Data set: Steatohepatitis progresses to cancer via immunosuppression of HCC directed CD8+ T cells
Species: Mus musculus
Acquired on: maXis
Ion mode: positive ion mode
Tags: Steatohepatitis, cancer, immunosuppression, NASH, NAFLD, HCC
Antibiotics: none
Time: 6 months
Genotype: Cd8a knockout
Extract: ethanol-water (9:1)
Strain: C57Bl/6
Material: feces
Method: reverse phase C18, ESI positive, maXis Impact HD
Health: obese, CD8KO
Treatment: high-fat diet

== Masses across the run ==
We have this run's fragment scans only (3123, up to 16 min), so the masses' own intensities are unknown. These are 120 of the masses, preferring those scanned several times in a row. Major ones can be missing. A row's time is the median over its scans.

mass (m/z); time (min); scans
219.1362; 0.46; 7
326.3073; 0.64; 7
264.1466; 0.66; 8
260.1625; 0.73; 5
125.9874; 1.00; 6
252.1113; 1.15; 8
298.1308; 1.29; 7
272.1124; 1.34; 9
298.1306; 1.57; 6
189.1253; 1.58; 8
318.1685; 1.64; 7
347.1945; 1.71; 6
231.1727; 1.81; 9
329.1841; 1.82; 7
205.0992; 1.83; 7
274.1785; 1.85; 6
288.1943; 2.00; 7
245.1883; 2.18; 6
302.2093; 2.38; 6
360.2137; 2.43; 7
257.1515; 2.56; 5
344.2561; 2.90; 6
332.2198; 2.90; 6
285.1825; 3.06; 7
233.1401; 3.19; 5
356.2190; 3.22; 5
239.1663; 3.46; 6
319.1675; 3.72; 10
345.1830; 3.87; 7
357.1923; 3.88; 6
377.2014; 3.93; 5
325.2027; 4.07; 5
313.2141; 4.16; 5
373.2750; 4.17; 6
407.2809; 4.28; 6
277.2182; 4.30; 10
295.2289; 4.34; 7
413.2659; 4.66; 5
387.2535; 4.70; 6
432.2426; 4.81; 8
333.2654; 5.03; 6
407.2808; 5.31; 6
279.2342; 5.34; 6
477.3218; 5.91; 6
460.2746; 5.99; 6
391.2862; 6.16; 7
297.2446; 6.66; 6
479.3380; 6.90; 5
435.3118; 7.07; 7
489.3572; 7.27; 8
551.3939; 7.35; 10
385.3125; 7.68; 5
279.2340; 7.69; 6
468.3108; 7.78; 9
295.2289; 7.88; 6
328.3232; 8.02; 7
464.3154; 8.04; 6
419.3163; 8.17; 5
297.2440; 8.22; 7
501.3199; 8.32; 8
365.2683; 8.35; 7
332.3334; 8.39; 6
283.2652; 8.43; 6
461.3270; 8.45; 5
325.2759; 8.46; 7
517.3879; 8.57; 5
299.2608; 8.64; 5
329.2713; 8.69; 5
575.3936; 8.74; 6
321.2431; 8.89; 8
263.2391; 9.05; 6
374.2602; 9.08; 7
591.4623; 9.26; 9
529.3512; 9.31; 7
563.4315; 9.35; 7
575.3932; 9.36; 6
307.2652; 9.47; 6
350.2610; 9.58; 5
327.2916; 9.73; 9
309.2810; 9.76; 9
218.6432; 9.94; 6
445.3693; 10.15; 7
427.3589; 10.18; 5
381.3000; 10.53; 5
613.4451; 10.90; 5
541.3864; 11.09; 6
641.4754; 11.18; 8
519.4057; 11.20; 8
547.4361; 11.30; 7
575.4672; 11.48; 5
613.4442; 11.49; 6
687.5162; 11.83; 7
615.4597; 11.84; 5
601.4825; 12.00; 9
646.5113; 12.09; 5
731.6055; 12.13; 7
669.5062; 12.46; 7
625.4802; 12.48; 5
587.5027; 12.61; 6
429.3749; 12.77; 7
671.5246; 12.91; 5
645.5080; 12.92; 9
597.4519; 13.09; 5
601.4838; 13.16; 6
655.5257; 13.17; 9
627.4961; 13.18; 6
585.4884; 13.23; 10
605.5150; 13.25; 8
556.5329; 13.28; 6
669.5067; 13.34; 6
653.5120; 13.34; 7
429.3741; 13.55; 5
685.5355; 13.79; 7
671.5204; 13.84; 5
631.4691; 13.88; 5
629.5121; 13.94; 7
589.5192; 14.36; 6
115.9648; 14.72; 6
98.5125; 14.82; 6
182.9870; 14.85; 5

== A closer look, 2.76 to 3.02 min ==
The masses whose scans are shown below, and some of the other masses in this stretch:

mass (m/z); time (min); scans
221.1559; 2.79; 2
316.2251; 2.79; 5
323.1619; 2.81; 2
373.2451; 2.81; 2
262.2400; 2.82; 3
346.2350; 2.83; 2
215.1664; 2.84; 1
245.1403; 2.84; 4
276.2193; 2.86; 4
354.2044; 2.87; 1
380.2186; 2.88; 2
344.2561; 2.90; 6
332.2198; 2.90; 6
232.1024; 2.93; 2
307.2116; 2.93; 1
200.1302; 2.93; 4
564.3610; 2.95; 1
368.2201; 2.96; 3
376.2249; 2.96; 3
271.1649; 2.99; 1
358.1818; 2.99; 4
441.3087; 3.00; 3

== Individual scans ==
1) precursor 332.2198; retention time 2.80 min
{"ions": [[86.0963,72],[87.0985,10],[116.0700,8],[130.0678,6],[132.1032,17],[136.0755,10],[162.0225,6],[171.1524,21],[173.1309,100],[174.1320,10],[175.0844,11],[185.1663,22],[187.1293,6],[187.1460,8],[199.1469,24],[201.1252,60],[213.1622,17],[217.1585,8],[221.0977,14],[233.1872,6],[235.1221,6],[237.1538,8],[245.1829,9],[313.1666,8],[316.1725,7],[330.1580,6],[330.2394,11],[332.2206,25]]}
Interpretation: Tentative composition C15H30N3O5+. This scan alone may not settle the call.
Peaks: m/z 86.0963 C5H12N+ | m/z 116.0700 C5H10NO2+ | m/z 132.1032 C6H14NO2+ | m/z 136.0755 C8H10NO+ | m/z 173.1309 C8H17N2O2+ | m/z 185.1663 C10H21N2O+ | m/z 187.1460 C9H19N2O2+ | m/z 199.1469 C10H19N2O2+ | m/z 201.1252 C9H17N2O3+ | m/z 213.1622 C11H21N2O2+ | m/z 233.1872 C11H25N2O3+ (C4H5NO2 lost) | m/z 332.2206 precursor

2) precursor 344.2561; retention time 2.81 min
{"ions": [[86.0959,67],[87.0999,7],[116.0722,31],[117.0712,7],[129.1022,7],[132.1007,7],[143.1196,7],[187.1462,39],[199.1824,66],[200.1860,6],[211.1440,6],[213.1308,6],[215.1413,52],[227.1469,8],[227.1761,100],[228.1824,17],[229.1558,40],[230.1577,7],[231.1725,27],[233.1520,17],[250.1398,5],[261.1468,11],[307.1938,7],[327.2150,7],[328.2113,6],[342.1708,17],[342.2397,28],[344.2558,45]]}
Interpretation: [M+H]+ of C17H33N3O4; a weak lead is Leu-Ile-Val, CCC(C)C(NC(=O)C(N)CC(C)C)C(=O)NC(C(=O)O)C(C)C or something close to it.
Peaks: m/z 86.0959 C5H12N+ | m/z 116.0722 C5H10NO2+ | m/z 117.0712 C9H9+ | m/z 129.1022 C6H13N2O+ | m/z 143.1196 C7H15N2O+ | m/z 187.1462 C9H19N2O2+ | m/z 199.1824 C11H23N2O+ | m/z 211.1440 C11H19N2O2+ | m/z 215.1413 C10H19N2O3+ | m/z 227.1761 C12H23N2O2+ | m/z 229.1558 C11H21N2O3+ | m/z 231.1725 C11H23N2O3+ | m/z 233.1520 C10H21N2O4+ | m/z 344.2558 precursor

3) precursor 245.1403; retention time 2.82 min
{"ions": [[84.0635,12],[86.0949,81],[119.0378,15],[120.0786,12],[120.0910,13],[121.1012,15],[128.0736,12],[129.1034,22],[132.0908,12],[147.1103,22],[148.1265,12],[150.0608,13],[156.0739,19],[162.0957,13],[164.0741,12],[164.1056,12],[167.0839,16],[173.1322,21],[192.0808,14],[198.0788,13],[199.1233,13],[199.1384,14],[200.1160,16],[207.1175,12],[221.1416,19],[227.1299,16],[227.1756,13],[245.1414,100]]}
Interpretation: Mass differences fit H2O to 227.1299.

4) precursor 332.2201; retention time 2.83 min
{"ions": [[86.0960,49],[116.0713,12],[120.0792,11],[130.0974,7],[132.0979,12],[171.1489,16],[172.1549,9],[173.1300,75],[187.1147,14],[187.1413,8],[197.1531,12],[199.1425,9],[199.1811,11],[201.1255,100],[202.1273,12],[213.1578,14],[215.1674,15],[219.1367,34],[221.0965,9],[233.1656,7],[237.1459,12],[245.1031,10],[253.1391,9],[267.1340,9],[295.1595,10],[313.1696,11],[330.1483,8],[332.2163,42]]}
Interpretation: Tentative composition C15H30N3O5+. This scan alone may not settle the call.
Peaks: m/z 86.0960 C5H12N+ | m/z 116.0713 C5H10NO2+ | m/z 130.0974 C5H12N3O+ | m/z 171.1489 C9H19N2O+ | m/z 173.1300 C8H17N2O2+ | m/z 199.1811 C11H23N2O+ | m/z 201.1255 C9H17N2O3+ | m/z 215.1674 C12H23O3+ | m/z 219.1367 C9H19N2O4+ | m/z 233.1656 C14H21N2O+ | m/z 237.1459 C9H21N2O5+ (C6H9N lost) | m/z 332.2163 precursor
Ranked candidates for C15H29N3O5 [M+H]+: 11% Ser-Leu-Leu, CC(C)CC(NC(=O)C(CC(C)C)NC(=O)C(N)CO)C(=O)O | 9% Ser-Ile-Ile, CCC(C)C(NC(=O)C(NC(=O)C(N)CO)C(C)CC)C(=O)O | 6% Thr-Val-Ile, CCC(C)C(NC(=O)C(NC(=O)C(N)C(C)O)C(C)C)C(=O)O | 5% Ser-Ile-Leu, CCC(C)C(NC(=O)C(N)CO)C(=O)NC(CC(C)C)C(=O)O | 3% Ser-Leu-Ile, CCC(C)C(NC(=O)C(CC(C)C)NC(=O)C(N)CO)C(=O)O | 66% other

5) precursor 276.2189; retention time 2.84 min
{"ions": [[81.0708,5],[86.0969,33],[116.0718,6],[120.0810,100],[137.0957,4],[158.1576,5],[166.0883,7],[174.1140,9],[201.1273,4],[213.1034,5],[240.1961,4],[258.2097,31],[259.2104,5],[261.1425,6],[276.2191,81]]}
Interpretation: Mass differences fit H2O to 258.2097. Tentative formulas, best first: C14H30NO4+ 0.86. Top candidate: [M+H]+ of C14H29NO4. Assuming C14H30NO4+: fragment formulas: 258.2097 C14H28NO3+, 240.1961 C14H26NO2+, 174.1140 C8H16NO3+, 137.0957 C9H13O+, 120.0810 C8H10N+, 116.0718 C5H10NO2+, 86.0969 C5H12N+, 81.0708 C6H9+.

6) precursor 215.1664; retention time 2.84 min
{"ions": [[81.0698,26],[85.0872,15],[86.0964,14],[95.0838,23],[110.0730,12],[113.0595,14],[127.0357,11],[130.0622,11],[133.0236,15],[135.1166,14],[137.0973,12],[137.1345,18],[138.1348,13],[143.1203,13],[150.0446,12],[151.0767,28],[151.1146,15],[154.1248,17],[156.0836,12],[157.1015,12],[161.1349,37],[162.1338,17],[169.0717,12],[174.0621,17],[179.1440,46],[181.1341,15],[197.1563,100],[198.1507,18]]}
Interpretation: Mass differences fit H2O to 197.1563, 2 H2O to 179.1440, 3 H2O to 161.1349. Small ions: 154.1248 C9H16NO+, 137.1345 C10H17+.

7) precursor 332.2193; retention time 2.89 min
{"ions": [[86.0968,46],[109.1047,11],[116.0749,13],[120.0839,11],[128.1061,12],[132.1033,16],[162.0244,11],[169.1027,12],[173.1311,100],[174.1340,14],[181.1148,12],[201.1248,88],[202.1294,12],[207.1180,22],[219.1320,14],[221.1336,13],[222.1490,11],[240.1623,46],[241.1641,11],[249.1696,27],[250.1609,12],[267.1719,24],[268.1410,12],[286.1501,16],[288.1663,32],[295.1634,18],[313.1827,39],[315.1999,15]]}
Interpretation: Tentative composition C15H30N3O5+.
Peaks: m/z 86.0968 C5H12N+ | m/z 132.1033 C6H14NO2+ | m/z 169.1027 C13H13+ | m/z 173.1311 C8H17N2O2+ | m/z 201.1248 C9H17N2O3+ | m/z 222.1490 C13H20NO2+ | m/z 240.1623 C13H22NO3+ (C2H8N2O2 lost) | m/z 267.1719 C14H23N2O3+
Ranked candidates for C15H29N3O5 [M+H]+: 20% Ser-Leu-Leu, CC(C)CC(NC(=O)C(CC(C)C)NC(=O)C(N)CO)C(=O)O | 11% Ser-Ile-Ile, CCC(C)C(NC(=O)C(NC(=O)C(N)CO)C(C)CC)C(=O)O | 7% Thr-Val-Leu, CC(C)CC(NC(=O)C(NC(=O)C(N)C(C)O)C(C)C)C(=O)O | 6% Ser-Ile-Leu, CCC(C)C(NC(=O)C(N)CO)C(=O)NC(CC(C)C)C(=O)O | 5% Ser-Leu-Ile, CCC(C)C(NC(=O)C(CC(C)C)NC(=O)C(N)CO)C(=O)O | 51% other

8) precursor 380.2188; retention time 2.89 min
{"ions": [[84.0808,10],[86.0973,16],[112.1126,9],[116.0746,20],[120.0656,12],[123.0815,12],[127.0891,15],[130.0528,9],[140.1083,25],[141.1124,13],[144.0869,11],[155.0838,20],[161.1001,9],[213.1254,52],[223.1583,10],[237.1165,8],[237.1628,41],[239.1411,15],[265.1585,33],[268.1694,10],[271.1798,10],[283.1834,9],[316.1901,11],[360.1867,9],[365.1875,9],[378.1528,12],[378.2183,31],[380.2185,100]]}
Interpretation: C19H30N3O5+; most likely C19H29N3O5 as [M+H]+. No structure assigned. This scan alone may not settle the call.
Peaks: m/z 84.0808 C5H10N+ | m/z 86.0973 C5H12N+ | m/z 112.1126 C7H14N+ | m/z 120.0656 C4H10NO3+ | m/z 123.0815 C8H11O+ | m/z 140.1083 C8H14NO+ | m/z 155.0838 C7H11N2O2+ | m/z 213.1254 C10H17N2O3+ | m/z 239.1411 C12H19N2O3+ | m/z 283.1834 C18H23N2O+ | m/z 380.2185 precursor

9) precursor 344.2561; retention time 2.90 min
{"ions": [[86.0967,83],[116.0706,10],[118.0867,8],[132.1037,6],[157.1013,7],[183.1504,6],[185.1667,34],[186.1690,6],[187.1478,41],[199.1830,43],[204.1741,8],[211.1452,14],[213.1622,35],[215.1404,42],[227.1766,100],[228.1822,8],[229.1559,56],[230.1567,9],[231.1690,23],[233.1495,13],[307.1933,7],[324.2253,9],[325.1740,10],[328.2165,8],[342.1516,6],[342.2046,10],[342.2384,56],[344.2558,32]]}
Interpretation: [M+H]+ of C17H33N3O4; a weak lead is Leu-Ile-Val, CCC(C)C(NC(=O)C(N)CC(C)C)C(=O)NC(C(=O)O)C(C)C or something close to it.
Peaks: m/z 86.0967 C5H12N+ | m/z 116.0706 C5H10NO2+ | m/z 118.0867 C5H12NO2+ | m/z 132.1037 C6H14NO2+ | m/z 157.1013 C12H13+ | m/z 183.1504 C10H19N2O+ | m/z 185.1667 C10H21N2O+ | m/z 187.1478 C14H19+ | m/z 199.1830 C11H23N2O+ | m/z 204.1741 C14H22N+ | m/z 211.1452 C11H19N2O2+ | m/z 213.1622 C11H21N2O2+ | m/z 215.1404 C10H19N2O3+ | m/z 227.1766 C12H23N2O2+ | m/z 229.1559 C11H21N2O3+ | m/z 233.1495 C10H21N2O4+ | m/z 344.2558 precursor

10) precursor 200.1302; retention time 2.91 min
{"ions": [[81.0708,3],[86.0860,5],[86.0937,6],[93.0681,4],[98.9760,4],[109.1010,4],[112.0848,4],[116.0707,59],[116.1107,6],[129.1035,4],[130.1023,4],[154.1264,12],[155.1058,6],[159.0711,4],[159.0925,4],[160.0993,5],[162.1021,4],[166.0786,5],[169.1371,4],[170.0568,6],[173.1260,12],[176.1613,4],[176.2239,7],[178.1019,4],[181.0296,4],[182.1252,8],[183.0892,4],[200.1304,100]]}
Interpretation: Tentative composition C10H18NO3+.
Peaks: m/z 81.0708 C6H9+ | m/z 109.1010 C8H13+ (C2H5NO3 lost) | m/z 116.0707 C5H10NO2+ (C5H8O lost) | m/z 160.0993 C7H14NO3+ (C3H4 lost) | m/z 200.1304 precursor

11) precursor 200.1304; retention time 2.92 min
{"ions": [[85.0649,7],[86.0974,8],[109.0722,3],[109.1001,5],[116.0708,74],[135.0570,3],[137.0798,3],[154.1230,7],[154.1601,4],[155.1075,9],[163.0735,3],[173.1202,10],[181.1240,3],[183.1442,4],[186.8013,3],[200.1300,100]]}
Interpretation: C10H18NO3+; most likely C10H17NO3 as [M+H]+. No structure assigned.
Peaks: m/z 85.0649 C5H9O+ | m/z 86.0974 C5H12N+ | m/z 116.0708 C5H10NO2+ (C5H8O lost) | m/z 154.1230 C9H16NO+ (CH2O2 lost) | m/z 155.1075 C9H15O2+ (CH3NO lost) | m/z 200.1300 precursor

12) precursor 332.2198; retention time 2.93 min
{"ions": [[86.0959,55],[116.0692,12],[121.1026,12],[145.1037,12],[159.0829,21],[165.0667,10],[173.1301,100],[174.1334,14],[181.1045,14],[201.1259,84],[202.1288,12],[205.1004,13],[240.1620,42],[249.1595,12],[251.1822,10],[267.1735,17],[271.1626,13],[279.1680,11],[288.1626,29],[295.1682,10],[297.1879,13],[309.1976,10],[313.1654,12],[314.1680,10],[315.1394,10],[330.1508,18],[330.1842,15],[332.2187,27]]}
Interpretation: Tentative composition C15H30N3O5+. This scan alone may not settle the call.
Peaks: m/z 86.0959 C5H12N+ | m/z 121.1026 C9H13+ | m/z 159.0829 C11H11O+ | m/z 165.0667 C8H9N2O2+ | m/z 173.1301 C8H17N2O2+ | m/z 201.1259 C9H17N2O3+ | m/z 240.1620 C13H22NO3+ (C2H8N2O2 lost) | m/z 249.1595 C14H21N2O2+ | m/z 267.1735 C14H23N2O3+ | m/z 332.2187 precursor
Ranked candidates for C15H29N3O5 [M+H]+: 11% Ser-Leu-Leu, CC(C)CC(NC(=O)C(CC(C)C)NC(=O)C(N)CO)C(=O)O | 9% Ser-Ile-Ile, CCC(C)C(NC(=O)C(NC(=O)C(N)CO)C(C)CC)C(=O)O | 6% Thr-Val-Ile, CCC(C)C(NC(=O)C(NC(=O)C(N)C(C)O)C(C)C)C(=O)O | 5% Ser-Ile-Leu, CCC(C)C(NC(=O)C(N)CO)C(=O)NC(CC(C)C)C(=O)O | 3% Ser-Leu-Ile, CCC(C)C(NC(=O)C(CC(C)C)NC(=O)C(N)CO)C(=O)O | 66% other

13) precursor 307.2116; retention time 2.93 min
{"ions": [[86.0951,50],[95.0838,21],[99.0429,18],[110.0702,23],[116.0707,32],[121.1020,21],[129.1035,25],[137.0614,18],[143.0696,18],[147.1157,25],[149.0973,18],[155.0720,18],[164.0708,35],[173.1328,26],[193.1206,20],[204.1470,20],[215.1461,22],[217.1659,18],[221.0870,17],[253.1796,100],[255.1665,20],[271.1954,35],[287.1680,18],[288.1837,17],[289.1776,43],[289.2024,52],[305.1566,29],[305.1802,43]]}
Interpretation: Mass differences fit H2O to 289.2024, 3 H2O to 253.1796. Small ions: 121.1020 C9H13+, 116.0707 C5H10NO2+.

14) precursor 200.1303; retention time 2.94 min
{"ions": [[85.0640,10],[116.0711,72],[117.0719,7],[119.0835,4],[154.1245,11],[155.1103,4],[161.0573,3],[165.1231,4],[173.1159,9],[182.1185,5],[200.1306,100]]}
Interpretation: C10H18NO3+; most likely C10H17NO3 as [M+H]+. No structure assigned. This scan alone may not settle the call.
Peaks: m/z 85.0640 C5H9O+ | m/z 116.0711 C5H10NO2+ (C5H8O lost) | m/z 154.1245 C9H16NO+ (CH2O2 lost) | m/z 182.1185 C10H16NO2+ (H2O lost) | m/z 200.1306 precursor

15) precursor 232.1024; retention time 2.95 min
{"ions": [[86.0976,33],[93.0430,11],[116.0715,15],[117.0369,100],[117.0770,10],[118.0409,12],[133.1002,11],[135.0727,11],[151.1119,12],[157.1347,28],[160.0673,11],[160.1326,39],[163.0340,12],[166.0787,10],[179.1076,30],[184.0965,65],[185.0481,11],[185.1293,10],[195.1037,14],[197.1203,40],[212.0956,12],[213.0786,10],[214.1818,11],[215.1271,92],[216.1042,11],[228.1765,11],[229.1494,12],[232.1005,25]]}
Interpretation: Tentative composition C10H18NO3S+. This scan alone may not settle the call.

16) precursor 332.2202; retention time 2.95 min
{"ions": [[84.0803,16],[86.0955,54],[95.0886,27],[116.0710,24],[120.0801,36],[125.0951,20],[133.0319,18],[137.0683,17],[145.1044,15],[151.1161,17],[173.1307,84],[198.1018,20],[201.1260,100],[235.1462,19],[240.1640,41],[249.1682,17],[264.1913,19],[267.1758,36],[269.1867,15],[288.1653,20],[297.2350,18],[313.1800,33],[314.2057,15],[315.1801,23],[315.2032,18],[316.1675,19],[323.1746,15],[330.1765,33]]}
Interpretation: Small ions: 116.0710 C5H10NO2+, 86.0955 C5H12N+, 84.0803 C5H10N+. Tentative formulas, best first: C15H30N3O5+ 0.21.

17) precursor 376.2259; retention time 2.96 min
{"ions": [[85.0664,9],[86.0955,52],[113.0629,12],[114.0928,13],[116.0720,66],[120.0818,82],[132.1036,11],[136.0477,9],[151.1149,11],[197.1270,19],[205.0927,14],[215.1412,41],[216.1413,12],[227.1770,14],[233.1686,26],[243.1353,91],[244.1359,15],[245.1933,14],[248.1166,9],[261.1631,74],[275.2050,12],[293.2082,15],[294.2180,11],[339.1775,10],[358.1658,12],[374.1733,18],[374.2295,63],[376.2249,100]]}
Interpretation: Tentative composition C20H30N3O4+. This scan alone may not settle the call.
Peaks: m/z 85.0664 C5H9O+ | m/z 86.0955 C5H12N+ | m/z 114.0928 C6H12NO+ | m/z 116.0720 C5H10NO2+ | m/z 120.0818 C8H10N+ | m/z 132.1036 C6H14NO2+ | m/z 215.1412 C10H19N2O3+ | m/z 216.1413 C14H18NO+ | m/z 227.1770 C12H23N2O2+ | m/z 243.1353 C11H19N2O4+ | m/z 245.1933 C17H25O+ | m/z 261.1631 C15H21N2O2+ | m/z 294.2180 C16H28N3O2+ (C4H2O2 lost) | m/z 376.2249 precursor
Ranked candidates for C20H29N3O4 [M+H]+: 15% Ile-Phe-Pro, CCC(C)C(N)C(=O)NC(Cc1ccccc1)C(=O)N1CCCC1C(=O)O | 6% Phe-Pro-Ile, CCC(C)C(NC(=O)C1CCCN1C(=O)C(N)Cc1ccccc1)C(=O)O | 4% Leu-Phe-Pro, CC(C)CC(N)C(=O)NC(Cc1ccccc1)C(=O)N1CCCC1C(=O)O | 3% Leu-Pro-Phe, CC(C)CC(N)C(=O)N1CCCC1C(=O)NC(Cc1ccccc1)C(=O)O | 3% Ile-Pro-Phe, CCC(C)C(N)C(=O)N1CCCC1C(=O)NC(Cc1ccccc1)C(=O)O | 69% other

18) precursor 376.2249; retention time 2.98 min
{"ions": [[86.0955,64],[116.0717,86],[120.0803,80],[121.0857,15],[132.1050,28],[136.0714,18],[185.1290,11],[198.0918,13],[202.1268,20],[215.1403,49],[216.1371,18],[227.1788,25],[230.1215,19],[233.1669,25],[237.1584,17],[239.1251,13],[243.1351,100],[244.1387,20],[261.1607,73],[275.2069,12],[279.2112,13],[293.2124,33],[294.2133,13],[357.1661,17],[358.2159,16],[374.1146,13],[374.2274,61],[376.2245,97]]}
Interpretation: C20H30N3O4+; most likely C20H29N3O4 as [M+H]+. No structure assigned.
Peaks: m/z 86.0955 C5H12N+ | m/z 116.0717 C5H10NO2+ | m/z 120.0803 C8H10N+ | m/z 136.0714 C3H10N3O3+ | m/z 185.1290 C9H17N2O2+ | m/z 198.0918 C13H12NO+ | m/z 215.1403 C10H19N2O3+ | m/z 233.1669 C14H21N2O+ | m/z 243.1351 C11H19N2O4+ | m/z 261.1607 C15H21N2O2+ | m/z 293.2124 C18H29O3+ (C2HN3O lost) | m/z 358.2159 C20H28N3O3+ (H2O lost) | m/z 376.2245 precursor
Ranked candidates for C20H29N3O4 [M+H]+: 20% Leu-Phe-Pro, CC(C)CC(N)C(=O)NC(Cc1ccccc1)C(=O)N1CCCC1C(=O)O | 9% Ile-Phe-Pro, CCC(C)C(N)C(=O)NC(Cc1ccccc1)C(=O)N1CCCC1C(=O)O | 7% Phe-Ile-Pro, CCC(C)C(NC(=O)C(N)Cc1ccccc1)C(=O)N1CCCC1C(=O)O | 6% Phe-Leu-Pro, CC(C)CC(NC(=O)C(N)Cc1ccccc1)C(=O)N1CCCC1C(=O)O | 58% other

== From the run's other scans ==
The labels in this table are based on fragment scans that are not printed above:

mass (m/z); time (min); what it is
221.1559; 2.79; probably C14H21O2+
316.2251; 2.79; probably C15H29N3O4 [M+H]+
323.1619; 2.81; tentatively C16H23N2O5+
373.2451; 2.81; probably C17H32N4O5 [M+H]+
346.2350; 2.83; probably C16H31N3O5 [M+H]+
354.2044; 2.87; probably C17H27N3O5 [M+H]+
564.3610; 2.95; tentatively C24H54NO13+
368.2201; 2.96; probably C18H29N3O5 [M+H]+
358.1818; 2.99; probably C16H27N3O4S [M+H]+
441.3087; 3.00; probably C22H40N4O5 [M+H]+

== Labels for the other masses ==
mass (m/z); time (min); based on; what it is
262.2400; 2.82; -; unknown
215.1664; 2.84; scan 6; unknown
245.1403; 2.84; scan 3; unknown
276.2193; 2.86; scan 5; unknown
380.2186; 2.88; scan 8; probably C19H29N3O5 [M+H]+
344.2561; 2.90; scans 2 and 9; tentatively Leu-Ile-Val or an isomer, C17H33N3O4 [M+H]+
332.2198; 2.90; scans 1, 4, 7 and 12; tentatively C15H30N3O5+
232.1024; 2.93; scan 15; tentatively C10H18NO3S+
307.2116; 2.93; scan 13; unknown
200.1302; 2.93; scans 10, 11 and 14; probably C10H17NO3 [M+H]+
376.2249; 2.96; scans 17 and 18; probably C20H29N3O4 [M+H]+
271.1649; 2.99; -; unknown